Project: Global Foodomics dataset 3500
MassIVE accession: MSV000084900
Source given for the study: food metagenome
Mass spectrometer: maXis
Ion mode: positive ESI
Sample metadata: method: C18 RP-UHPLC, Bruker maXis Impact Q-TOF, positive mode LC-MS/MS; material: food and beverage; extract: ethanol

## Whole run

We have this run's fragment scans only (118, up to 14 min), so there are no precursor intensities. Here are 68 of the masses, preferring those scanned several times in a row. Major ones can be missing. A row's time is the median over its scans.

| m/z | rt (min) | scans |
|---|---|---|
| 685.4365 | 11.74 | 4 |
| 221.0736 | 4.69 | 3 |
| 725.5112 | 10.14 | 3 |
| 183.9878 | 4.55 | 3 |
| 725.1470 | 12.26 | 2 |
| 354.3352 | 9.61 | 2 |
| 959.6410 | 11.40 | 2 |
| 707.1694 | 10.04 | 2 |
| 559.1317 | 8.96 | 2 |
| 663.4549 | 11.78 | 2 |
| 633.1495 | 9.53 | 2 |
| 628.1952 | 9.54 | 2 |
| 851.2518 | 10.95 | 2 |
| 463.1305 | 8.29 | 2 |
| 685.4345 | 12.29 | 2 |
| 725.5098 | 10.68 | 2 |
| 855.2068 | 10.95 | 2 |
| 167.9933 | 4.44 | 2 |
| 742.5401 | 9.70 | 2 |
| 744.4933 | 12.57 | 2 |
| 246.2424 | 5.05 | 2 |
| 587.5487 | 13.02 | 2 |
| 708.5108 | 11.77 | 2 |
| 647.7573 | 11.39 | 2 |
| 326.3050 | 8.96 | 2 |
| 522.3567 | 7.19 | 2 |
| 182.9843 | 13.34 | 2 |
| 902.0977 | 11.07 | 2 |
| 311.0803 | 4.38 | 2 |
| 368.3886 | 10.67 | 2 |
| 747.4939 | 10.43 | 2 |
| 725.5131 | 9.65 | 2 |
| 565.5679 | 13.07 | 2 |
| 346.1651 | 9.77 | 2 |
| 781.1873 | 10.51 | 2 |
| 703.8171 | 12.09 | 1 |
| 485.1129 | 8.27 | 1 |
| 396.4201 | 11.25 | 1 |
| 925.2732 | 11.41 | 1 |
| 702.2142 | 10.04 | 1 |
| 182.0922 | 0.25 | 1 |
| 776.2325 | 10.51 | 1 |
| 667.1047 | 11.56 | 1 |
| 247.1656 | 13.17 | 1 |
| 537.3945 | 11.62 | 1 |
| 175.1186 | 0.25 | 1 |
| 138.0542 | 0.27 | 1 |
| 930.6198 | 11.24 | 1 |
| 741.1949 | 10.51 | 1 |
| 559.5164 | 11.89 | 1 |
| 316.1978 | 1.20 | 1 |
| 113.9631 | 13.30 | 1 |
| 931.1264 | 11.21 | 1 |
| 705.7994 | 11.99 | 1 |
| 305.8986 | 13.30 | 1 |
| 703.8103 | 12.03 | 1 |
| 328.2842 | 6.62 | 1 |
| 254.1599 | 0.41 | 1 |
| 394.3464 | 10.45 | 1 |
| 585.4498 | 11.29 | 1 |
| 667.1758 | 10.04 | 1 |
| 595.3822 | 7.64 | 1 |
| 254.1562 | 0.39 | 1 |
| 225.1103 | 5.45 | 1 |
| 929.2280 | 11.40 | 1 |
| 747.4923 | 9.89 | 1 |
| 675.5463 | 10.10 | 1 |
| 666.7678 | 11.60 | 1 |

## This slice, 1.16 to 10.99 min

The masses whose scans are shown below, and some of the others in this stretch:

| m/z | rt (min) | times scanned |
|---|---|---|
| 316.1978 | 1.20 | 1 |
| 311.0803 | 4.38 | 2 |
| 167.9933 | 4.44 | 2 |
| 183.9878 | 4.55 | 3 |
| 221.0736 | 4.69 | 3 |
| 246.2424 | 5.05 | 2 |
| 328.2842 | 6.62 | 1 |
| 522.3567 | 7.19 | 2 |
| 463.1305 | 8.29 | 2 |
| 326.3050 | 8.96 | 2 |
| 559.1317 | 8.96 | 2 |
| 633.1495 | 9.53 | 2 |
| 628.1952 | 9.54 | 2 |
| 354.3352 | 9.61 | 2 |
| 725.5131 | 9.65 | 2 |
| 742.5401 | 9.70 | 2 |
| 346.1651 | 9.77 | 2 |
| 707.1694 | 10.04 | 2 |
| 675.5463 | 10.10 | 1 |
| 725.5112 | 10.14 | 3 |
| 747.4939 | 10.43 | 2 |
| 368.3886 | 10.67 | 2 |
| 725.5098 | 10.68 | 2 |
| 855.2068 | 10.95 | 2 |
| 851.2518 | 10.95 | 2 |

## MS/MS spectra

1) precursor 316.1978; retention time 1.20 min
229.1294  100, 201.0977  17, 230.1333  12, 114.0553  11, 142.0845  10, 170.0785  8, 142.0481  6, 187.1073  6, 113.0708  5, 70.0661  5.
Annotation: Candidate ion formulas, none certain: C13H26N5O4+ 0.45. Low-mass fragments fit 114.0553 C5H8NO2+, 113.0708 C5H9N2O+.

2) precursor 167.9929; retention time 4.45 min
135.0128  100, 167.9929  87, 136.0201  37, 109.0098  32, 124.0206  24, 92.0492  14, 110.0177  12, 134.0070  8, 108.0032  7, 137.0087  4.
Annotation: [M+H]+ of 2-Mercaptobenzothiazole (C7H5NS2); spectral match. S=c1[nH]c2ccccc2s1. (Organoheterocyclic compounds > Benzothiazoles).
Annotated peaks: 92.0492: C6H6N+ (CS2 lost) | 109.0098: C6H5S+ (CHNS lost) | 110.0177: C6H6S+• | 124.0206: C6H6NS+ (CS lost) | 135.0128: C7H5NS+• | 167.9929: C7H6NS2+ (precursor)

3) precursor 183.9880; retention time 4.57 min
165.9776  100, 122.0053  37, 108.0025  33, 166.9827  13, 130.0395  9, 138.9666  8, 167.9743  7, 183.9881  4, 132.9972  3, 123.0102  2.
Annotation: Tentatively 2-hydroxysulfanyl-1,3-benzothiazole, OSc1nc2ccccc2s1 (C7H5NOS2, [M+H]+).
Chance of each structure for C7H5NOS2 [M+H]+: 0.60 2-hydroxysulfanyl-1,3-benzothiazole, OSc1nc2ccccc2s1 | 0.40 not listed
Annotated peaks: 108.0025: C6H4S+• | 122.0053: C6H4NS+ (CH2OS lost) | 165.9776: C7H4NS2+ (H2O lost) | 183.9881: C7H6NOS2+ (precursor)

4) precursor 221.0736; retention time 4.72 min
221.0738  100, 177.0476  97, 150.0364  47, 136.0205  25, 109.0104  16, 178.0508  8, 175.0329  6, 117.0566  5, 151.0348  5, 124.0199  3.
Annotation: Putatively 2-(4-Morpholinyl)benzothiazole (C11H12N2OS, [M+H]+): c1ccc2sc(N3CCOCC3)nc2c1. Compound class: Organoheterocyclic compounds > Benzothiazoles.
Annotated peaks: 150.0364: C8H8NS+ (C3H5NO lost) | 175.0329: C9H7N2S+ (C2H6O lost) | 177.0476: C9H9N2S+ (C2H4O lost) | 221.0738: C11H13N2OS+ (precursor)

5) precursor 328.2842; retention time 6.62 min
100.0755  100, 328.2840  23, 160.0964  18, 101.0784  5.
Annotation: Ion C19H38NO3+, likely [M+H]+ of C19H37NO3; structure open.
Chance of each structure: 0.42 dodecyl 3-morpholin-4-ylpropanoate, CCCCCCCCCCCCOC(=O)CCN1CCOCC1 as [M+H]+ | 0.03 dodecyl 2-(4-methylmorpholin-4-ium-4-yl)acetate, CCCCCCCCCCCCOC(=O)C[N+]1(C)CCOCC1 as [M]+ | 0.55 not listed
Annotated peaks: 100.0755: C5H10NO+ | 160.0964: C7H14NO3+ | 328.2840: C19H38NO3+ (precursor)

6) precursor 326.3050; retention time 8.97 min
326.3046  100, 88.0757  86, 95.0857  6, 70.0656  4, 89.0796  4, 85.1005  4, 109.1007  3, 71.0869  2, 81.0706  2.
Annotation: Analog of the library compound (CCCCCCCCCCCCCCCC(=O)NCC(C)O); mass difference +12.0000, +C. So [M+H]+ of C20H39NO2. The link is tentative.
Annotated peaks: 81.0706: C6H9+ | 85.1005: C6H13+ | 88.0757: C4H10NO+ | 95.0857: C7H11+ | 109.1007: C8H13+ | 326.3046: C20H40NO2+ (precursor)

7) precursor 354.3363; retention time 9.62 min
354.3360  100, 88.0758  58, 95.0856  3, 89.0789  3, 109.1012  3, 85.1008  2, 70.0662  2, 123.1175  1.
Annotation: Ion C22H44NO2+, likely [M+H]+ of C22H43NO2; structure open.
Chance of each structure for C22H43NO2 [M+H]+: 0.27 1-morpholin-4-yloctadecan-1-one, CCCCCCCCCCCCCCCCCC(=O)N1CCOCC1 | 0.73 not listed
Annotated peaks: 88.0758: C4H10NO+ | 95.0856: C7H11+ | 109.1012: C8H13+ | 354.3360: C22H44NO2+ (precursor)

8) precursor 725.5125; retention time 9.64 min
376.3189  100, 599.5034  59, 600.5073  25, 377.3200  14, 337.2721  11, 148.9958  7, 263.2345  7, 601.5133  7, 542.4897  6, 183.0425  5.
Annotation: [M+H]+ of C41H73O8P: CCCCCC=CCC=CCCCCCCCC(=O)OCC(COP(=O)(O)OCC)OC(=O)CCCCCCCC=CCC=CCCCCC, or an isomer much like it. Likely class: Glycerophospholipids.
Chance of each structure for C41H73O8P [M+H]+: 0.18 CCCCCC=CCC=CCCCCCCCC(=O)OCC(COP(=O)(O)OCC)OC(=O)CCCCCCCC=CCC=CCCCCC | 0.10 CCC=CCC=CCC=CCCCCCC(=O)OC(COC(=O)CCCCCCCCCC=CCCCCCCCC)COP(=O)(O)OCC | 0.06 CCCC=CCC=CCCCCCCCC(=O)OCC(COP(=O)(O)OCC)OC(=O)CCCCCCCCCC=CCC=CCCCCC | 0.05 CCCCC=CCCCCCCCC(=O)OCC(COP(=O)(O)OCC)OC(=O)CCCCCCCCC=CCC=CCC=CCCCCC | 0.05 CCCCC=CCC=CCCCCCCCC(=O)OCC(COP(=O)(O)OCC)OC(=O)CCCCCCCC=CCC=CCCCCCC | 0.56 not listed
Annotated peaks: 183.0425: C5H12O5P+ | 337.2721: C21H37O3+ | 599.5034: C39H67O4+

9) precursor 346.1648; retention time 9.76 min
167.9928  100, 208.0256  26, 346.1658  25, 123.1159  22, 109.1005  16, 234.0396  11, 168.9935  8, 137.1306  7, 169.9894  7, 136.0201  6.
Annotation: Ion formula probably C19H24NO5+. The call may need more than this one scan.
Annotated peaks: 109.1005: C8H13+ | 123.1159: C9H15+ | 234.0396: C11H8NO5+ | 346.1658: C19H24NO5+ (precursor)

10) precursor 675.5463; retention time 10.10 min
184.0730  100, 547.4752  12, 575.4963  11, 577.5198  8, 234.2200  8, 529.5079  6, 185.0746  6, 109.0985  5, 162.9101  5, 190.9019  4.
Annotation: [M+H]+ of SM 32:1;O2, C37H75N2O6P (rule-based lipid annotation).
Annotated peaks: 184.0730: C5H15NO4P+

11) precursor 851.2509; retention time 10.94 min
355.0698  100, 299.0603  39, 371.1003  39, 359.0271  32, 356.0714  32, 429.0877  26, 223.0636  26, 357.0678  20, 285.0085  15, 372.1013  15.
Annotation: Reads as siloxane background ion.

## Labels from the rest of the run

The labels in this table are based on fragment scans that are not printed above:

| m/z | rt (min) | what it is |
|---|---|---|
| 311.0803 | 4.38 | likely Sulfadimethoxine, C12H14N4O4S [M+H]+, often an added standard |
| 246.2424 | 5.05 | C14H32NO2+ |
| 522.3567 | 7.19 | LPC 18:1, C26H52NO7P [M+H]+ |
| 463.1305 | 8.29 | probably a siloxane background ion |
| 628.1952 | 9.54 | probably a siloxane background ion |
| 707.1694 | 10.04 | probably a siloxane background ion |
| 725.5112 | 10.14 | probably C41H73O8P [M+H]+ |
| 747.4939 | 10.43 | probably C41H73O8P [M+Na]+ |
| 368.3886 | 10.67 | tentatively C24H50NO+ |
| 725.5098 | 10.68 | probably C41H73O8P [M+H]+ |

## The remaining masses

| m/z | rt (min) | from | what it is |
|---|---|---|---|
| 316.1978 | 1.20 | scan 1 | unknown |
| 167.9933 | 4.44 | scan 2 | putatively 2-Mercaptobenzothiazole, C7H5NS2 [M+H]+, usually a lab contaminant |
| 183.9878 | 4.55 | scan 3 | tentatively 2-hydroxysulfanyl-1,3-benzothiazole, C7H5NOS2 [M+H]+, usually a lab contaminant |
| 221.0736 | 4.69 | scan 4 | putatively 2-(4-Morpholinyl)benzothiazole, C11H12N2OS [M+H]+, usually a lab contaminant |
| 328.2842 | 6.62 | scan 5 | probably C19H37NO3 [M+H]+ |
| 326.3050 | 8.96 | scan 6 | probably C20H39NO2 [M+H]+ |
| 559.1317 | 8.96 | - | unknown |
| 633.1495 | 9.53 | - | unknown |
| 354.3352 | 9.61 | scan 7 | probably C22H43NO2 [M+H]+ |
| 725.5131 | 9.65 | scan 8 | CCCCCC=CCC=CCCCCCCCC(=O)OCC(COP(=O)(O)OCC)OC(=O)CCCCCCCC=CCC=CCCCCC or an isomer, C41H73O8P [M+H]+ |
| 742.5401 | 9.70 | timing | probably [M+NH4]+ of the molecule that gives 725.5131 (C41H73O8P) |
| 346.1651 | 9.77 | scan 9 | tentatively C19H24NO5+ |
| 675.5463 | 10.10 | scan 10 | SM 32:1;O2, C37H75N2O6P [M+H]+ |
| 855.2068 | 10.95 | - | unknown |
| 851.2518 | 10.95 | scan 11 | probably a siloxane background ion |

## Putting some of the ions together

- At 9.65 min, 2 masses probably come from one molecule, CCCCCC=CCC=CCCCCCCCC(=O)OCC(COP(=O)(O)OCC)OC(=O)CCCCCCCC=CCC=CCCCCC or an isomer (C41H73O8P): 725.5131 [M+H]+ and 742.5401 [M+NH4]+.